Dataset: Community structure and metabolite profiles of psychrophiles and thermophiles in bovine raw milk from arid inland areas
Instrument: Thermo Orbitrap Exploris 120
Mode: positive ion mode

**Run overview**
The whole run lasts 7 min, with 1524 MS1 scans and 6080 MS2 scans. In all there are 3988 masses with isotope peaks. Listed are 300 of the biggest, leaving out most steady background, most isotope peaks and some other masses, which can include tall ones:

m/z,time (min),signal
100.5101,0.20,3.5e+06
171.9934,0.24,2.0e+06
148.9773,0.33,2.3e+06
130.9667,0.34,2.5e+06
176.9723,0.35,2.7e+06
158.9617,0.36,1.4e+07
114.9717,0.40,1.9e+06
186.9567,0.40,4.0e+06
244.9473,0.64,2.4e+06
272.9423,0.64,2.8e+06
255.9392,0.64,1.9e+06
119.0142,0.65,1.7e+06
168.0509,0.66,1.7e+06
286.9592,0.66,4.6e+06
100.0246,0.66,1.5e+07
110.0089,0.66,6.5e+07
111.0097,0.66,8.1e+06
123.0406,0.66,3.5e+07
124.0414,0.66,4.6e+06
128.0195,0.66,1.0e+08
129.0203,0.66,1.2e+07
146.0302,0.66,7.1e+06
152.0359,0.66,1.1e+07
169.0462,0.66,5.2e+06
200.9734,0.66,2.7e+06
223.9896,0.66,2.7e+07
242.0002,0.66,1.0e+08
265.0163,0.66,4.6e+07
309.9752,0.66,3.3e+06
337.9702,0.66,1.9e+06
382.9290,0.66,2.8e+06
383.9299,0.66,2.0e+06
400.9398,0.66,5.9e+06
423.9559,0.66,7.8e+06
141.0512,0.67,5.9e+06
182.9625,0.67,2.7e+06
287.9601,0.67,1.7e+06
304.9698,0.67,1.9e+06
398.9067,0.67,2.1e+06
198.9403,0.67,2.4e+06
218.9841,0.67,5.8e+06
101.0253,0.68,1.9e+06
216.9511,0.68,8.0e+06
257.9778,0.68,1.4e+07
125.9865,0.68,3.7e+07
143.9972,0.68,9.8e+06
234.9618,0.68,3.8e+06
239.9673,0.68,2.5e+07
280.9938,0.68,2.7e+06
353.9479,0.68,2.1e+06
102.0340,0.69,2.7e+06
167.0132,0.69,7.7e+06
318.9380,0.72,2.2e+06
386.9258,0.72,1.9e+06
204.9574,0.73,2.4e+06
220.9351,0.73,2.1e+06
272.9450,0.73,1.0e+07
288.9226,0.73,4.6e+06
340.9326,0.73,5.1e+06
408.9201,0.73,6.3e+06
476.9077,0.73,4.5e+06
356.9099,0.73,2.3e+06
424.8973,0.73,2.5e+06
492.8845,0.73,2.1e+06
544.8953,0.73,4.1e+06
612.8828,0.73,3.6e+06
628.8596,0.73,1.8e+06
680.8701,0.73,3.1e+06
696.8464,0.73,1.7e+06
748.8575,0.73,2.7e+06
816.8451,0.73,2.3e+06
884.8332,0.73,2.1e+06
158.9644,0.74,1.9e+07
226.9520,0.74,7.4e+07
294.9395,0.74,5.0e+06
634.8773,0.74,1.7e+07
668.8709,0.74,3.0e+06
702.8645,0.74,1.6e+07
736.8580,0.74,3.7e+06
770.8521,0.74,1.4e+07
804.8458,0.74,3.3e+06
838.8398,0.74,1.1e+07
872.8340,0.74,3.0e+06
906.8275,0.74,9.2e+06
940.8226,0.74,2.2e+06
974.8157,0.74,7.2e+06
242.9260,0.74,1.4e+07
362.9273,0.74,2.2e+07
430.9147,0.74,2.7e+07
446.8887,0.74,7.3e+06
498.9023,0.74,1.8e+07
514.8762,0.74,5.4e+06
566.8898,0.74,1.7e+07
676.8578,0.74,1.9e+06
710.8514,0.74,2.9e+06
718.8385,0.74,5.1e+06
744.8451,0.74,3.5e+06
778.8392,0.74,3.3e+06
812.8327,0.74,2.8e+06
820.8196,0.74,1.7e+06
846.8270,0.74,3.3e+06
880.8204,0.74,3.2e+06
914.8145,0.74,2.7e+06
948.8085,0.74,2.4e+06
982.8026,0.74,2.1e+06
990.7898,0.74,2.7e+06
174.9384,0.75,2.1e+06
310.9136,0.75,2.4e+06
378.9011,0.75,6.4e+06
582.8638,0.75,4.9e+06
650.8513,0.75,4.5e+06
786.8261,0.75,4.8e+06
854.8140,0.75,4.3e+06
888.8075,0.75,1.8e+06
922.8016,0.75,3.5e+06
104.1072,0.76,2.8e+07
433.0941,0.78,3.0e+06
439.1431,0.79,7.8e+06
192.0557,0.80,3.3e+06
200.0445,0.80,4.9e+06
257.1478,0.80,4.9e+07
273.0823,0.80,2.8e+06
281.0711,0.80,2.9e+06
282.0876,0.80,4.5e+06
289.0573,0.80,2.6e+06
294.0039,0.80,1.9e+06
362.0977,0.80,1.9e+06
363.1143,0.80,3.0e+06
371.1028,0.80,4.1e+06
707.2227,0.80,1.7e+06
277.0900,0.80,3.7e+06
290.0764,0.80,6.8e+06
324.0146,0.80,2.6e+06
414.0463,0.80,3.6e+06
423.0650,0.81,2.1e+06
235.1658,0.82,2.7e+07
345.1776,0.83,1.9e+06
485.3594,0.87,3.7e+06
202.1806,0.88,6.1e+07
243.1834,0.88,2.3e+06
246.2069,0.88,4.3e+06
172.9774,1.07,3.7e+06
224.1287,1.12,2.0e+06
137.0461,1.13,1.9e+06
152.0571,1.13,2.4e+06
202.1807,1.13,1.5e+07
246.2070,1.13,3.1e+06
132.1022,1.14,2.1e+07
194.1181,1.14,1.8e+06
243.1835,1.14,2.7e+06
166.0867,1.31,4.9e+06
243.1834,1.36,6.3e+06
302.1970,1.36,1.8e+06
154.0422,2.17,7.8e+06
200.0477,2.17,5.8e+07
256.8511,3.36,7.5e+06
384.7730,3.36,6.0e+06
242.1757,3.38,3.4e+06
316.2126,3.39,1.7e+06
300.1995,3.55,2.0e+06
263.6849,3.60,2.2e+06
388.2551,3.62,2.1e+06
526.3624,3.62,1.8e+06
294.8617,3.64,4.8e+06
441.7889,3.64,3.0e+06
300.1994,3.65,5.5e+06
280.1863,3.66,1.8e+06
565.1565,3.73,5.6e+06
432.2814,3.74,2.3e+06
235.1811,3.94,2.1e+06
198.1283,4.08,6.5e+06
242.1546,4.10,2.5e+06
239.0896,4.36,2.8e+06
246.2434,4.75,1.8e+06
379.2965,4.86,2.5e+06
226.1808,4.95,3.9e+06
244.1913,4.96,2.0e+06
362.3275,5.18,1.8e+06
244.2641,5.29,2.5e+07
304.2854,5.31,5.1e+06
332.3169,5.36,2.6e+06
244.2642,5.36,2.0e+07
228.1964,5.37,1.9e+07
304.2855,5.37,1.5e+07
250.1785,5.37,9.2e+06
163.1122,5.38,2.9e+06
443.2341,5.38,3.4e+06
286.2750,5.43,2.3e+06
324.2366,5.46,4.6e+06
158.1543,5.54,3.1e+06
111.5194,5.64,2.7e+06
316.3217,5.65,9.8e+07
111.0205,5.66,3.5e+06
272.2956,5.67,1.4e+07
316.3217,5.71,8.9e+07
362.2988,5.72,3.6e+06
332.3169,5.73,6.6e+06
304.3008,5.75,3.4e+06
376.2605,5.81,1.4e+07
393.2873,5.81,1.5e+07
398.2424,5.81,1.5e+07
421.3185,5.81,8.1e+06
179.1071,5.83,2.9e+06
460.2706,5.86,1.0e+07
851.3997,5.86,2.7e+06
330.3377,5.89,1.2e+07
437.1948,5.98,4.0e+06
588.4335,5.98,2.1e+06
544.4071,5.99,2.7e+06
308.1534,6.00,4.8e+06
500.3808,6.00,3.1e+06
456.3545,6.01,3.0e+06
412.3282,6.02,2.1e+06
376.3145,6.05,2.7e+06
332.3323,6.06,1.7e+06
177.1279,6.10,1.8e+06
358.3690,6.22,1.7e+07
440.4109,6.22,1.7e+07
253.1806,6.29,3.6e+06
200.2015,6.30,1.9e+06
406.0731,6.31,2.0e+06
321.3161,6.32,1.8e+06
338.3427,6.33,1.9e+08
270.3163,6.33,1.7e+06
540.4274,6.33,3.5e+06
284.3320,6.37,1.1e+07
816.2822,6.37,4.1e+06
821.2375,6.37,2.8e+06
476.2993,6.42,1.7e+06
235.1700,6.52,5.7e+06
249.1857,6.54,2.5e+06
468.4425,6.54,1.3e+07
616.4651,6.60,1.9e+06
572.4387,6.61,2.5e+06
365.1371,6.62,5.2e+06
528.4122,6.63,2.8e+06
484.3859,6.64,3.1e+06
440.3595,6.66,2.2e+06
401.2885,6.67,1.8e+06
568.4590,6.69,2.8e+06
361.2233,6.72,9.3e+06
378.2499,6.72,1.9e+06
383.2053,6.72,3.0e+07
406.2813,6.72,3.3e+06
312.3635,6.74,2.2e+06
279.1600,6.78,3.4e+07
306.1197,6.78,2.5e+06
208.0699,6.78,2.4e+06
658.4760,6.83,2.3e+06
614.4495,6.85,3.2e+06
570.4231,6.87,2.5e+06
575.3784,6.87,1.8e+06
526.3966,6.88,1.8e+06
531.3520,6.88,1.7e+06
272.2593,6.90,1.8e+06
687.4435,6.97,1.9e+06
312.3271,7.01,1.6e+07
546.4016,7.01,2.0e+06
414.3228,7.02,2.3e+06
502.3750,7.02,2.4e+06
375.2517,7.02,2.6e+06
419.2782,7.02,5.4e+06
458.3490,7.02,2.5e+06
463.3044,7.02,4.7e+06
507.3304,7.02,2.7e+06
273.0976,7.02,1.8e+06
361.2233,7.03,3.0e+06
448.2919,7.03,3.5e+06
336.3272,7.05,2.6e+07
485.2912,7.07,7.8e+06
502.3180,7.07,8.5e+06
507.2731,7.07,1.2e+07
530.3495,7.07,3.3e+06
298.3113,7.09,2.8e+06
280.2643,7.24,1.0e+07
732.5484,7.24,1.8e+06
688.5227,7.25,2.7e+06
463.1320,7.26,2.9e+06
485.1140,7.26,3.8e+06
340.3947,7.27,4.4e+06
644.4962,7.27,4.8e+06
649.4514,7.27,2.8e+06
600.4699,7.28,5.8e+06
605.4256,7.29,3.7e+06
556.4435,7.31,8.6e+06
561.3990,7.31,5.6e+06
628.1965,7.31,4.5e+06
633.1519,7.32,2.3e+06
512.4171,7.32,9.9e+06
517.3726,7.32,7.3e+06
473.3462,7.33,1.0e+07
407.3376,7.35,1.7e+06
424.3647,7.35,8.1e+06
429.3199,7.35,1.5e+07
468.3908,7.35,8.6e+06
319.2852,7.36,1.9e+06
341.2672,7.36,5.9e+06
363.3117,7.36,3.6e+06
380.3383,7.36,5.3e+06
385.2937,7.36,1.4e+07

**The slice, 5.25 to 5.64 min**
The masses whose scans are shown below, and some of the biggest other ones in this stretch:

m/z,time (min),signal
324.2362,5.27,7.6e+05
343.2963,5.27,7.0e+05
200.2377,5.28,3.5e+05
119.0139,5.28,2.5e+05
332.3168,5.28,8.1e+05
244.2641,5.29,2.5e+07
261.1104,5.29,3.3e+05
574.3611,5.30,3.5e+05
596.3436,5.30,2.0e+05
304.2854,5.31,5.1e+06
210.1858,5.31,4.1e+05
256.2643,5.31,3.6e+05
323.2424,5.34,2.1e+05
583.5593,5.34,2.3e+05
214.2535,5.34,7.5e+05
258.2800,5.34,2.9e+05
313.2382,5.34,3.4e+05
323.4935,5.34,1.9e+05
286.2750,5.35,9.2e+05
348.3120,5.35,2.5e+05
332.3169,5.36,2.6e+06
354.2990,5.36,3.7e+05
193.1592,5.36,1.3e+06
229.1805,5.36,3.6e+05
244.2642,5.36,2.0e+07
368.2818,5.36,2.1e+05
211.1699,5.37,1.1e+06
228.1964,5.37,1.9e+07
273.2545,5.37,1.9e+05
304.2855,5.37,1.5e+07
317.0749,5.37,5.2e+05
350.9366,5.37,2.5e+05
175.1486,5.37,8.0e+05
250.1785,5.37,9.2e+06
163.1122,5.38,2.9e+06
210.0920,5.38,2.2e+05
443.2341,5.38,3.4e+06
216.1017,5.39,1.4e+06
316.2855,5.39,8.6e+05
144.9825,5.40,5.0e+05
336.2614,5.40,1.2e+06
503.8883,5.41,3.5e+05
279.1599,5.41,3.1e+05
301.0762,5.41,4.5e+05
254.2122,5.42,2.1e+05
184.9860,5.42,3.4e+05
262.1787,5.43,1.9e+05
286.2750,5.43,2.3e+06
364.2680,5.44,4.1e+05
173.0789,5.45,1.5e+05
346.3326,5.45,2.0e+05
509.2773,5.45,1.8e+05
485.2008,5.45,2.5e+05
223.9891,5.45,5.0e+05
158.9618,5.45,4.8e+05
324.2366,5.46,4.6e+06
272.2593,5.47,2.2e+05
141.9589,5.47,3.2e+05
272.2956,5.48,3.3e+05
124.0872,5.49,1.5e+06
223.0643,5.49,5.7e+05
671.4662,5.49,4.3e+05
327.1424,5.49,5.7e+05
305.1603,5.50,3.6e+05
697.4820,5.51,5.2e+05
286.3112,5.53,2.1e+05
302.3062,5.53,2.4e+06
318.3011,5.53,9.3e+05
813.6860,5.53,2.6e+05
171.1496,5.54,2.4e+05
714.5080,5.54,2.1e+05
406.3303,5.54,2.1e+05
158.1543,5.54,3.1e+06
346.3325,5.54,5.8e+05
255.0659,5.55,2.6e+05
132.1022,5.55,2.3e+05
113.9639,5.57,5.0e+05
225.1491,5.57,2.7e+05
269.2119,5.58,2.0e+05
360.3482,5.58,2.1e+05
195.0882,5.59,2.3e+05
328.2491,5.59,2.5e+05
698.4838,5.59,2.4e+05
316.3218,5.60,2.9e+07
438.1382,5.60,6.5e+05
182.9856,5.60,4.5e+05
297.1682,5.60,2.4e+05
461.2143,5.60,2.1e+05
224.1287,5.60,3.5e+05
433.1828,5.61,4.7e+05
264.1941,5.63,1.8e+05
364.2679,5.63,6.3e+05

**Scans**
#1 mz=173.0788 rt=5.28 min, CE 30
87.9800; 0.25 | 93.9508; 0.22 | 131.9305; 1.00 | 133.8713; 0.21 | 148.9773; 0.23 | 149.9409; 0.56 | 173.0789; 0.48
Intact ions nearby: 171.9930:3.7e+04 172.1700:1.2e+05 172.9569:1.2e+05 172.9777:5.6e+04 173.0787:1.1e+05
Likely inorganic or metal-containing ion. A better scan would help confirm this. Estimated probability 0.78. The spectrum may be mixed.

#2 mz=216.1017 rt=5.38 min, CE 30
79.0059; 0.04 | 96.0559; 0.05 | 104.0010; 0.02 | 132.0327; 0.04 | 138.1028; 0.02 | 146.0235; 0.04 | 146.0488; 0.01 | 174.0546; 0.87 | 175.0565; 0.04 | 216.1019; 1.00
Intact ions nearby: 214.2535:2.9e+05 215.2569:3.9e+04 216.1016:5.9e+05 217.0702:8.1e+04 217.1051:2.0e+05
Level 2: Atrazine | C8H14ClN5 | [M+H]+ | CCNc1nc(Cl)nc(NC(C)C)n1.
Fragment ions:
- 96.0559: C4H6N3+
- 132.0327: C4H7ClN3+ (C4H8N2 lost)
- 138.1028: C7H12N3+ (CH3ClN2 lost)
- 146.0488: C5H9ClN3+ (C3H6N2 lost)
- 174.0546: C5H9ClN5+ (C3H6 lost)
- 216.1019: C8H15ClN5+ precursor

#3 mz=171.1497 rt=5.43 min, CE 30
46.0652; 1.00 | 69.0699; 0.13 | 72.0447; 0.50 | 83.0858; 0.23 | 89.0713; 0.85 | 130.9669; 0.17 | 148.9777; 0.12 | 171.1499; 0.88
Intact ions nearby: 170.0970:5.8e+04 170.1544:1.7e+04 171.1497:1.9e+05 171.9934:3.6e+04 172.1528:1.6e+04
Likely 3-Cyclohexyl-1,1-dimethylurea, CN(C)C(=O)NC1CCCCC1 (C9H18N2O, [M+H]+). Estimated probability 0.89.
Structure candidates for C9H18N2O [M+H]+, most likely first:
- 3-Cyclohexyl-1,1-dimethylurea, CN(C)C(=O)NC1CCCCC1 0.89
- not listed 0.11
Fragment ions:
- 46.0652: C2H8N+
- 69.0699: C5H9+
- 72.0447: C3H6NO+ (C6H13N lost)
- 83.0858: C6H11+ (C3H8N2O lost)
- 89.0713: C3H9N2O+ (C6H10 lost)
- 171.1499: C9H19N2O+ precursor

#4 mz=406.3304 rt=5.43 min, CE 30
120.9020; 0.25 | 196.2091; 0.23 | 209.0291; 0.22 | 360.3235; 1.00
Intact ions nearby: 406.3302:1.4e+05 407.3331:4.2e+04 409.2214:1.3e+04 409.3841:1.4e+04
Best ion formula, uncertain: C23H45NNaO3+.

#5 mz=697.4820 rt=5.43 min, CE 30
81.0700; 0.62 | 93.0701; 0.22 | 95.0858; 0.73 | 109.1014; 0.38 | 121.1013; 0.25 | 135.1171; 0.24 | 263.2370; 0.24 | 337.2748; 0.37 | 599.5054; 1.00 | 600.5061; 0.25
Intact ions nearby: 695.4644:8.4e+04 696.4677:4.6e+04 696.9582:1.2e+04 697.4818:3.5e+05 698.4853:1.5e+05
A weak lead: PA 36:4, C39H69O8P, [M+H]+. Estimated probability 0.56.
Fragment ions:
- 81.0700: C6H9+
- 93.0701: C7H9+
- 95.0858: C7H11+
- 109.1014: C8H13+
- 121.1013: C9H13+
- 135.1171: C10H15+
- 263.2370: C18H31O+
- 337.2748: C21H37O3+
- 599.5054: C39H67O4+ (H3PO4 lost)

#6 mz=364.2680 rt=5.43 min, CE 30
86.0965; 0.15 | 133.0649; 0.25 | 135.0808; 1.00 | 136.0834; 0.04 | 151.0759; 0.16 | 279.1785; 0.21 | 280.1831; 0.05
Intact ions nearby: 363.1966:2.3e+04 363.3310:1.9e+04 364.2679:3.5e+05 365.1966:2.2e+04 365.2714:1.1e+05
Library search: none. Formula candidates: C22H38NOS+, score 0.66. Top candidate: [M+H]+ of C22H37NOS. Assuming C22H38NOS+: fragments: 279.1785 C17H27OS+, 135.0808 C9H11O+, 133.0649 C9H9O+, 86.0965 C5H12N+.

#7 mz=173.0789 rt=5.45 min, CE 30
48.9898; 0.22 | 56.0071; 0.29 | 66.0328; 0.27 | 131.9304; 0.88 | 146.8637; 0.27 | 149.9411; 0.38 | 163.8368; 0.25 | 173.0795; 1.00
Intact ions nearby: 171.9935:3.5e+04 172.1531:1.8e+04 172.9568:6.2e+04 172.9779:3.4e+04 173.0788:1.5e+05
Likely inorganic or metal-containing ion. A better scan would help confirm this. Estimated probability 0.78.

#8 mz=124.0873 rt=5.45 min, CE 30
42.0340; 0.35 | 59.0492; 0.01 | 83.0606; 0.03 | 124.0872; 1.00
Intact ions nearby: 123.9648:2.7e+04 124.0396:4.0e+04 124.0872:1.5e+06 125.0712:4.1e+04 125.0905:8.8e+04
Ion C6H10N3+, likely [M+H]+ of C6H9N3; structure open. Estimated probability 0.78.
Structure candidates for C6H9N3 [M+H]+, most likely first:
- 3,3'-Iminobispropanenitrile, N#CCCNCCC#N 0.36
- not listed 0.64
Fragment ions:
- 42.0340: C2H4N+ (C4H6N2 lost)
- 83.0606: C4H7N2+ (C2H3N lost)
- 124.0872: C6H10N3+ precursor

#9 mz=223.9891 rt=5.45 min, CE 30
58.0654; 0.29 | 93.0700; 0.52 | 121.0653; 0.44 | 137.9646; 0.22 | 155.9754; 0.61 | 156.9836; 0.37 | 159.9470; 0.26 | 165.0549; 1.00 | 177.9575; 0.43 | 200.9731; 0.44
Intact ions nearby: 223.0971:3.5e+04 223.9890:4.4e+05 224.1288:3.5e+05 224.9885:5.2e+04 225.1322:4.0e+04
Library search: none. Formula: undetermined.

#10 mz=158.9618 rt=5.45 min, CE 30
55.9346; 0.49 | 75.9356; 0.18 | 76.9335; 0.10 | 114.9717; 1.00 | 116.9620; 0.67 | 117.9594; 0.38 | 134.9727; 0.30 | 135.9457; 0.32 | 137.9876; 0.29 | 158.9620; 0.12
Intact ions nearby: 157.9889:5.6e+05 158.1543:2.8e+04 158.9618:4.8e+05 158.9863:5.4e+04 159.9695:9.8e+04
Likely salt cluster ion. Estimated probability 0.80.

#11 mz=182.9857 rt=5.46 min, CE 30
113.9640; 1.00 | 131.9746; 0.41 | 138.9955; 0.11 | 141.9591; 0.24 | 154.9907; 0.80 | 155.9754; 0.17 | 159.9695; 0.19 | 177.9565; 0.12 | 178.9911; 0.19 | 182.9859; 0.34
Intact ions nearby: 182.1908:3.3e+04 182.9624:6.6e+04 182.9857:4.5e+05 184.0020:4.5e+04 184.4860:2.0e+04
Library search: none. Formula: undetermined. Losses from the precursor: HCN to 155.9754, CO to 154.9907, CO2 to 138.9955.

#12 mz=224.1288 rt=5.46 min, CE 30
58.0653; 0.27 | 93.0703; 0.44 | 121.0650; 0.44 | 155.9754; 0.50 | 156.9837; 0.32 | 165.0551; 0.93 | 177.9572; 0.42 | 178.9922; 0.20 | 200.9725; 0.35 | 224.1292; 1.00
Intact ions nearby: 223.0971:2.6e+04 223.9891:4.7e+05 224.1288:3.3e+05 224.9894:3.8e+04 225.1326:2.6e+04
Best ion formula, uncertain: C12H18NO3+. Estimated probability 0.76. The spectrum may be mixed.
Fragment ions:
- 58.0653: C3H8N+
- 93.0703: C7H9+
- 121.0650: C8H9O+
- 165.0551: C9H9O3+ (C3H9N lost)
- 224.1292: C12H18NO3+ precursor

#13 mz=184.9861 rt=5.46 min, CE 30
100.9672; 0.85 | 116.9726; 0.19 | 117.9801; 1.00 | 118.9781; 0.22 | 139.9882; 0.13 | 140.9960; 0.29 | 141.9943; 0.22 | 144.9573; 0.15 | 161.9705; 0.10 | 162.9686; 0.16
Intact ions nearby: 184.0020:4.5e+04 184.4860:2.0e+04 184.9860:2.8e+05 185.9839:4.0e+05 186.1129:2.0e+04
Likely inorganic or metal-containing ion. Estimated probability 0.80.

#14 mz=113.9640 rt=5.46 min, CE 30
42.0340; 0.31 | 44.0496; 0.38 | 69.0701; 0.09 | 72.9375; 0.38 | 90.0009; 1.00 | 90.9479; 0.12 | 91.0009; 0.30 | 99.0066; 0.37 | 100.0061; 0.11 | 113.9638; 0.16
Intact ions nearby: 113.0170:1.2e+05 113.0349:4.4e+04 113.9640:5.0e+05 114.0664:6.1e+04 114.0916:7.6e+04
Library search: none. Formula: undetermined.

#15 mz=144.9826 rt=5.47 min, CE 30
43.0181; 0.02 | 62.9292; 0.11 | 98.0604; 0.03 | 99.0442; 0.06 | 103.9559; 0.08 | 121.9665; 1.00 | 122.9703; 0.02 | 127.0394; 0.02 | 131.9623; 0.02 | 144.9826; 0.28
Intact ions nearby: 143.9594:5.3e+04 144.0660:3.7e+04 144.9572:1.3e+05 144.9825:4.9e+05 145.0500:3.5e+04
Likely inorganic or metal-containing ion. Estimated probability 0.80.

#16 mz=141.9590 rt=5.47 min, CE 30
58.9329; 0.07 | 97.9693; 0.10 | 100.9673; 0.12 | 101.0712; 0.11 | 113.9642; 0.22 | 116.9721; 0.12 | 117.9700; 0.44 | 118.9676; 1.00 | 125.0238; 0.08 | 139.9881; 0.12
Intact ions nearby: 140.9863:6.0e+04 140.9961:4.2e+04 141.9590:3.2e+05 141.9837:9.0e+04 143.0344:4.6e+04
Likely inorganic or metal-containing ion. Estimated probability 0.80.

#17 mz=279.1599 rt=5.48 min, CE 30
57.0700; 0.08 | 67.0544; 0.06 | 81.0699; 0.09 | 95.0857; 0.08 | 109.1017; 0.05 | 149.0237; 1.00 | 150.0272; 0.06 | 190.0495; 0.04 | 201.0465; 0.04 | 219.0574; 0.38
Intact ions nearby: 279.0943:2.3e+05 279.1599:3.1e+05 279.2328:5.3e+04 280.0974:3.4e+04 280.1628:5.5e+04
[M+H]+ of C16H22O4; probably Dibutyl phthalate, CCCCOC(=O)c1ccccc1C(=O)OCCCC or a near isomer. Estimated probability 0.78. The spectrum may be mixed.
Fragment ions:
- 57.0700: C4H9+
- 67.0544: C5H7+
- 81.0699: C6H9+
- 95.0857: C7H11+
- 109.1017: C8H13+
- 149.0237: C8H5O3+

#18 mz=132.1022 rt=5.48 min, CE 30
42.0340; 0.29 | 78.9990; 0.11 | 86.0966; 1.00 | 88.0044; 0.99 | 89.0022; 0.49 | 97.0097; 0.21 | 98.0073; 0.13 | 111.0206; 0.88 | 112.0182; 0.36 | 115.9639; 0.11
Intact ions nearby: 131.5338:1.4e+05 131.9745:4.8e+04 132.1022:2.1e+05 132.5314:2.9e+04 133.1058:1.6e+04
[M+H]+ of C6H13NO2; a weak lead is Leucine, CC(C)CC(N)C(=O)O or something close to it. Much of the strong signal is not assigned to this ion. The spectrum may be mixed.

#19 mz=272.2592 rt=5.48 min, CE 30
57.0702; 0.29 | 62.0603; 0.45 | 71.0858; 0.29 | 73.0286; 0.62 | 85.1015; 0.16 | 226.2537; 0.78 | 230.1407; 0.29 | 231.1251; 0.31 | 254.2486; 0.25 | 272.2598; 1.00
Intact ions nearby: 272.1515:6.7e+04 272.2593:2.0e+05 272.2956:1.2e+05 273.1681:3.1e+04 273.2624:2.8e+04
Ion C16H34NO2+, likely [M+H]+ of C16H33NO2; structure open. Estimated probability 0.84. The spectrum may be mixed.
Fragment ions:
- 57.0702: C4H9+
- 62.0603: C2H8NO+
- 71.0858: C5H11+
- 73.0286: C3H5O2+
- 85.1015: C6H13+
- 226.2537: C15H32N+ (CH2O2 lost)
- 254.2486: C16H32NO+ (H2O lost)
- 272.2598: C16H34NO2+ precursor

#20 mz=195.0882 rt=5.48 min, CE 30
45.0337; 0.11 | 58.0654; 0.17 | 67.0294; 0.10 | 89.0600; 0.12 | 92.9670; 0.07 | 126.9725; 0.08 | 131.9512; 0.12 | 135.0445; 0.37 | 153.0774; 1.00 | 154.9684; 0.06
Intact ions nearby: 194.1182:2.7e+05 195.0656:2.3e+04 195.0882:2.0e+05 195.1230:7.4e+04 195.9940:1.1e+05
The ion is C8H11N4O2+. Estimated probability 0.93.
Fragment ions:
- 45.0337: C2H5O+
- 58.0654: C3H8N+
- 67.0294: C3H3N2+
- 153.0774: C6H9N4O+ (C2H2O lost)

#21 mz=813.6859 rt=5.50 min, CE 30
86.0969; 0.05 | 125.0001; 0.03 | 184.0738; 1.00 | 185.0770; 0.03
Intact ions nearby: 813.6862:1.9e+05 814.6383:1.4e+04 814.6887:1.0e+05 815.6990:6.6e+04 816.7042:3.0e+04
[M+H]+ of SM 42:2;O2, C47H93N2O6P. Estimated probability 0.98.
Fragment ions:
- 86.0969: C5H12N+
- 184.0738: C5H15NO4P+

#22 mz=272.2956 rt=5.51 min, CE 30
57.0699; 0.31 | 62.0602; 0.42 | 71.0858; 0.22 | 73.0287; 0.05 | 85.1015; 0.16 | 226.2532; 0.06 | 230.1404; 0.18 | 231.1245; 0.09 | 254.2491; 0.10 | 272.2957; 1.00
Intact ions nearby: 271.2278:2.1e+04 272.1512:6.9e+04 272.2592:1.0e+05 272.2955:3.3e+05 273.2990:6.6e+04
Ion C17H38NO+, likely [M+H]+ of C17H37NO; structure open. Estimated probability 0.97.
Structure candidates for C17H37NO [M+H]+, most likely first:
- CCCCCCCCCCCCCC(C)NCCO (in silico) 0.17
- not listed 0.83
Fragment ions:
- 57.0699: C4H9+
- 62.0602: C2H8NO+
- 71.0858: C5H11+
- 85.1015: C6H13+
- 226.2532: C15H32N+ (C2H6O lost)
- 272.2957: C17H38NO+ precursor

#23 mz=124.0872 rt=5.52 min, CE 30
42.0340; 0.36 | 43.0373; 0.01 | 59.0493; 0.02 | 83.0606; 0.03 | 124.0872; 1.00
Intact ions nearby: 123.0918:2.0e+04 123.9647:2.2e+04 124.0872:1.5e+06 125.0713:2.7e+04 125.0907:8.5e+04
Ion C6H10N3+, likely [M+H]+ of C6H9N3; structure open. Estimated probability 0.92.
Structure candidates for C6H9N3 [M+H]+, most likely first:
- 2,4,6-trimethyl-1,3,5-triazine, Cc1nc(C)nc(C)n1 0.43
- 3,3'-Iminobispropanenitrile, N#CCCNCCC#N 0.10
- 2,5-dimethylpyrimidin-4-amine, Cc1ncc(C)c(N)n1 0.03
- not listed 0.44
Fragment ions:
- 42.0340: C2H4N+ (C4H6N2 lost)
- 83.0606: C4H7N2+ (C2H3N lost)
- 124.0872: C6H10N3+ precursor

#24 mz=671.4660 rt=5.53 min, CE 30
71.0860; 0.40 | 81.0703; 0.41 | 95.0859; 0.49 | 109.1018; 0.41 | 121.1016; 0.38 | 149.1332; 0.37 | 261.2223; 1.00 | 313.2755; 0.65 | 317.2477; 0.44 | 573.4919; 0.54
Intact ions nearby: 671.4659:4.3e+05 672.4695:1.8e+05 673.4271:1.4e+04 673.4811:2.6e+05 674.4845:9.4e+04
Ion C37H68O8P+, likely [M+H]+ of C37H67O8P; structure open. Estimated probability 0.95.
Fragment ions:
- 71.0860: C5H11+
- 81.0703: C6H9+
- 95.0859: C7H11+
- 109.1018: C8H13+
- 121.1016: C9H13+
- 149.1332: C11H17+
- 261.2223: C18H29O+
- 317.2477: C21H33O2+

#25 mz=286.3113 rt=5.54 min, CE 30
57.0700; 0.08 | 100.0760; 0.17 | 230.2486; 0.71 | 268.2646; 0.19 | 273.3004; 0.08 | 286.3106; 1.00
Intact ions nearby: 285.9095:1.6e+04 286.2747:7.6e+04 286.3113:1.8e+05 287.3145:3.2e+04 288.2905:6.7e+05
The ion is C18H40NO+. Estimated probability 0.99.
Fragment ions:
- 57.0700: C4H9+
- 230.2486: C14H32NO+ (C4H8 lost)
- 286.3106: C18H40NO+ precursor

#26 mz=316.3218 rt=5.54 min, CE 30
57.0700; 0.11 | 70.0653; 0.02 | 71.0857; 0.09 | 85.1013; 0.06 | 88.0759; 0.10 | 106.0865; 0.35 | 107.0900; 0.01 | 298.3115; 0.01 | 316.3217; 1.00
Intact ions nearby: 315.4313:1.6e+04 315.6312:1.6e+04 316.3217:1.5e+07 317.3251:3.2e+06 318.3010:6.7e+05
The ion is C19H42NO2+. Estimated probability 1.00.
Fragment ions:
- 57.0700: C4H9+
- 71.0857: C5H11+
- 85.1013: C6H13+
- 316.3217: C19H42NO2+ precursor

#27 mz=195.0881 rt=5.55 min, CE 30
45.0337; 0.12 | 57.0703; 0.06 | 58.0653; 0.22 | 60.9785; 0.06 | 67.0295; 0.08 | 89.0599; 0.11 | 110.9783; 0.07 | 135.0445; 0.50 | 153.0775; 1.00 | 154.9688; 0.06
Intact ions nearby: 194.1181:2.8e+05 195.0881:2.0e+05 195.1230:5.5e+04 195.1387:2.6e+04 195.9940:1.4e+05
The ion is C8H11N4O2+. Estimated probability 0.93.
Fragment ions:
- 45.0337: C2H5O+
- 57.0703: C4H9+
- 58.0653: C3H8N+
- 67.0295: C3H3N2+
- 153.0775: C6H9N4O+ (C2H2O lost)

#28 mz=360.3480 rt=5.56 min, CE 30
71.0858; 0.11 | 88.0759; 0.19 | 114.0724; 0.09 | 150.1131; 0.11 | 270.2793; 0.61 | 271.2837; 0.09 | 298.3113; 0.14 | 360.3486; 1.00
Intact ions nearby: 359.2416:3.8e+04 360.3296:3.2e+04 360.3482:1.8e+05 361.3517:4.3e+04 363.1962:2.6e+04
The ion is C21H46NO3+. Estimated probability 0.97.
Fragment ions:
- 71.0858: C5H11+
- 88.0759: C4H10NO+
- 150.1131: C6H16NO3+
- 270.2793: C17H36NO+ (C4H10O2 lost)
- 298.3113: C19H40NO+ (C2H6O2 lost)
- 360.3486: C21H46NO3+ precursor

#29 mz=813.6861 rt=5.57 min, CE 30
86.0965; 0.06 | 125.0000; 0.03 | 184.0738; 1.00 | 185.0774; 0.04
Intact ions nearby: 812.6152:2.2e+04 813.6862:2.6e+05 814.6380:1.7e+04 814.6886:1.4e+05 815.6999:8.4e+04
[M+H]+ of SM 42:2;O2, C47H93N2O6P. Estimated probability 0.98.
Fragment ions:
- 86.0965: C5H12N+
- 184.0738: C5H15NO4P+

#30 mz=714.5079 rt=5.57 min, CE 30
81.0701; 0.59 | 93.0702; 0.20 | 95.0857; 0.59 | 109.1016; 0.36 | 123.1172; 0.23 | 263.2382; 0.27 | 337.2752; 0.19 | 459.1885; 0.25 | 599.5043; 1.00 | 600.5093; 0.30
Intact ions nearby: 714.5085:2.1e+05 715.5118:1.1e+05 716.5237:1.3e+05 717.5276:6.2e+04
The ion is C39H73NO8P+. Estimated probability 0.96.
Fragment ions:
- 81.0701: C6H9+
- 93.0702: C7H9+
- 95.0857: C7H11+
- 109.1016: C8H13+
- 123.1172: C9H15+
- 263.2382: C18H31O+
- 337.2752: C21H37O3+

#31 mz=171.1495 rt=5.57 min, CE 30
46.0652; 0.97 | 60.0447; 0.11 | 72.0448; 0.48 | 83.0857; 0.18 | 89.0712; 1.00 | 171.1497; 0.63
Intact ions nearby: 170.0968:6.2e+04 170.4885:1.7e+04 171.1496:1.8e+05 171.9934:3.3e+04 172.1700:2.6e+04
Best structure, with high confidence: 3-Cyclohexyl-1,1-dimethylurea, CN(C)C(=O)NC1CCCCC1 (C9H18N2O, [M+H]+). Estimated probability 0.91.
Structure candidates for C9H18N2O [M+H]+, most likely first:
- 3-Cyclohexyl-1,1-dimethylurea, CN(C)C(=O)NC1CCCCC1 0.91
- not listed 0.09
Fragment ions:
- 46.0652: C2H8N+
- 60.0447: C2H6NO+
- 72.0448: C3H6NO+ (C6H13N lost)
- 83.0857: C6H11+ (C3H8N2O lost)
- 89.0712: C3H9N2O+ (C6H10 lost)
- 171.1497: C9H19N2O+ precursor

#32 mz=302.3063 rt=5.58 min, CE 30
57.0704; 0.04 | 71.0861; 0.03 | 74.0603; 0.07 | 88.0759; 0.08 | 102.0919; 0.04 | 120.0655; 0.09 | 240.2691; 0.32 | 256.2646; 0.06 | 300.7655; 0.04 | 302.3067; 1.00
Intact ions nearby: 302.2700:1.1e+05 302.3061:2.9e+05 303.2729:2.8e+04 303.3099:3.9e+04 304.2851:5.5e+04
The ion is C18H40NO2+. Estimated probability 1.00.
Fragment ions:
- 57.0704: C4H9+
- 71.0861: C5H11+
- 74.0603: C3H8NO+
- 88.0759: C4H10NO+
- 102.0919: C5H12NO+
- 240.2691: C16H34N+ (C2H6O2 lost)
- 256.2646: C16H34NO+ (C2H6O lost)
- 302.3067: C18H40NO2+ precursor

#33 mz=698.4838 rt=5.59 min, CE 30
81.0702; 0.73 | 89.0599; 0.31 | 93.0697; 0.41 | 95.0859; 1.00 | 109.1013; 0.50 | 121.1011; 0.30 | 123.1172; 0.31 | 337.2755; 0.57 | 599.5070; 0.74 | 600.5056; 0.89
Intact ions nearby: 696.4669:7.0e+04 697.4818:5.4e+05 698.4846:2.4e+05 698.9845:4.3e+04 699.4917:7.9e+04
A weak lead: PA 36:4, C39H69O8P, [M+H]+. What was isolated is the M+1 isotope of that ion. Estimated probability 0.53.

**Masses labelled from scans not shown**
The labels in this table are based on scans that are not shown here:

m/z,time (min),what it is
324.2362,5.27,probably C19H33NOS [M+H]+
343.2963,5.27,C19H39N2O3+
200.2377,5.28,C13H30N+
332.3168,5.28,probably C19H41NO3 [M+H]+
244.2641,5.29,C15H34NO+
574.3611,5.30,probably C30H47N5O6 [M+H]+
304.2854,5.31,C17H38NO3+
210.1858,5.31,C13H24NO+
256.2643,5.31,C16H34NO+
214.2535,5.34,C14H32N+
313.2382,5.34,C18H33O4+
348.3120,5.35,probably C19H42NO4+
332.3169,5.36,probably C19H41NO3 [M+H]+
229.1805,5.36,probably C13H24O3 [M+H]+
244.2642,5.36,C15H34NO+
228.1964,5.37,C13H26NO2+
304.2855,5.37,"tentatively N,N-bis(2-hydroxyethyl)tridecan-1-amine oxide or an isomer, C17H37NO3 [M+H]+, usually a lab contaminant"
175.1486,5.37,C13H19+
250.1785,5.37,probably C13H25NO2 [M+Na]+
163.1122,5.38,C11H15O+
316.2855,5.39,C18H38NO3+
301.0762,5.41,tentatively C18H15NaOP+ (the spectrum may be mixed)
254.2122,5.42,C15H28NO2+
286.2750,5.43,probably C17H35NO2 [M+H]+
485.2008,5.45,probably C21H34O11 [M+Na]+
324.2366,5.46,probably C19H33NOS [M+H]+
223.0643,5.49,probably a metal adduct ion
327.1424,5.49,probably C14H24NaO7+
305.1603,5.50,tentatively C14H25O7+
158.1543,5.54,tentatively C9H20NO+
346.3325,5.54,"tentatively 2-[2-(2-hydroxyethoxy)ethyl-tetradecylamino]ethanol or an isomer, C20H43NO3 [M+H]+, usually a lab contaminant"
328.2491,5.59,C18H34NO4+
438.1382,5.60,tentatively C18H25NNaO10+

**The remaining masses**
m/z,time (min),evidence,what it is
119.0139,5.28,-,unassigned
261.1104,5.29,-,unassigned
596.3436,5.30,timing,probably [M+Na]+ of the molecule that gives 574.3611 (C30H47N5O6)
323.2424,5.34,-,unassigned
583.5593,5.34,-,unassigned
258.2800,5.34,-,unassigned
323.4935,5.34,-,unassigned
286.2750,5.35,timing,"probably [M+H-H2O]+ of the molecule that gives 304.2855 (C17H37NO3), usually a lab contaminant"
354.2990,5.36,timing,probably [M+Na]+ of the molecule that gives 332.3169 (C19H41NO3)
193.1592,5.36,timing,probably [M+H-2H2O]+ of the molecule that gives 229.1805 (C13H24O3)
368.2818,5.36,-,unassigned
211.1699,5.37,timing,probably [M+H-H2O]+ of the molecule that gives 229.1805 (C13H24O3)
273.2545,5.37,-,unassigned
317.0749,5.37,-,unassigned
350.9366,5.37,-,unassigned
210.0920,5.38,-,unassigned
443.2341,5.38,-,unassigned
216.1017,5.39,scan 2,"putatively Atrazine, C8H14ClN5 [M+H]+"
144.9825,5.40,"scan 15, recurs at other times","probably an inorganic or metal-containing ion (perhaps background, or a peak's tail)"
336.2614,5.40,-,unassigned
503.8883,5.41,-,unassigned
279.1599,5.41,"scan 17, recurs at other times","likely Dibutyl phthalate or an isomer, C16H22O4 [M+H]+ (the spectrum may be mixed), usually a lab contaminant (perhaps background, or a peak's tail)"
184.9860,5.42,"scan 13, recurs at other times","probably an inorganic or metal-containing ion (perhaps background, or a peak's tail)"
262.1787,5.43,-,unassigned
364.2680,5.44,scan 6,unassigned
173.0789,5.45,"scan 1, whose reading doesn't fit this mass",unassigned
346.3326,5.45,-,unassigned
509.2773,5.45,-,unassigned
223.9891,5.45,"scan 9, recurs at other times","unassigned (perhaps background, or a peak's tail)"
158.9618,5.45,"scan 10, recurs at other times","probably a salt cluster ion (perhaps background, or a peak's tail)"
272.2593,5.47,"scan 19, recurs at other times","probably C16H33NO2 [M+H]+ (the spectrum may be mixed) (perhaps background, or a peak's tail)"
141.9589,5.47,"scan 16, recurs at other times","probably an inorganic or metal-containing ion (perhaps background, or a peak's tail)"
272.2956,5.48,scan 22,probably C17H37NO [M+H]+
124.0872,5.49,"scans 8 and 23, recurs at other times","probably C6H9N3 [M+H]+ (perhaps background, or a peak's tail)"
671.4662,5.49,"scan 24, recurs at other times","probably C37H67O8P [M+H]+ (perhaps background, or a peak's tail)"
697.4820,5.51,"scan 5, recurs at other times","tentatively PA 36:4, C39H69O8P [M+H]+ (perhaps background, or a peak's tail)"
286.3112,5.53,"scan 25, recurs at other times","C18H40NO+ (perhaps background, or a peak's tail)"
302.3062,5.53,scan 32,C18H40NO2+
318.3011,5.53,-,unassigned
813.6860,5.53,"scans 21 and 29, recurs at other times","SM 42:2;O2, C47H93N2O6P [M+H]+ (perhaps background, or a peak's tail)"
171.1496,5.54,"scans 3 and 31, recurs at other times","likely 3-Cyclohexyl-1,1-dimethylurea, C9H18N2O [M+H]+ (perhaps background, or a peak's tail)"
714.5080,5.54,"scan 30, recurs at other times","C39H73NO8P+ (perhaps background, or a peak's tail)"
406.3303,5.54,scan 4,tentatively C23H45NNaO3+
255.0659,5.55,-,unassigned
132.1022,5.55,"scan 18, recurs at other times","tentatively Leucine or an isomer, C6H13NO2 [M+H]+ (the spectrum may be mixed) (perhaps background, or a peak's tail)"
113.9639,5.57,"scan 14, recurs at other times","unassigned (perhaps background, or a peak's tail)"
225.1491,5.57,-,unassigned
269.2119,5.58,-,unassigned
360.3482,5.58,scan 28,C21H46NO3+
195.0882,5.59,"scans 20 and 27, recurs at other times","C8H11N4O2+ (perhaps background, or a peak's tail)"
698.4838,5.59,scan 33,perhaps an isotope peak of C39H70O8P+
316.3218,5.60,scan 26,C19H42NO2+
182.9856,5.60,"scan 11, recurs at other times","unassigned (perhaps background, or a peak's tail)"
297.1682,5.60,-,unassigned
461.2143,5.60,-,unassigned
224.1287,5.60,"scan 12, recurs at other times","tentatively C12H18NO3+ (the spectrum may be mixed) (perhaps background, or a peak's tail)"
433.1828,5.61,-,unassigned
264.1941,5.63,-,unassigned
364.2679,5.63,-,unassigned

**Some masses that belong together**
- At 5.30 min, 2 masses probably come from one molecule, C30H47N5O6: 574.3611 [M+H]+ and 596.3436 [M+Na]+.
- At 5.36 min, 2 masses probably come from one molecule, C19H41NO3: 332.3169 [M+H]+ and 354.2990 [M+Na]+.
- At 5.36 min, 3 masses probably come from one molecule, C13H24O3: 229.1805 [M+H]+, 211.1699 [M+H-H2O]+ and 193.1592 [M+H-2H2O]+.
- At 5.37 min, 2 masses probably come from one molecule, tentatively N,N-bis(2-hydroxyethyl)tridecan-1-amine oxide or an isomer (C17H37NO3), usually a lab contaminant: 304.2855 [M+H]+ and 286.2750 [M+H-H2O]+.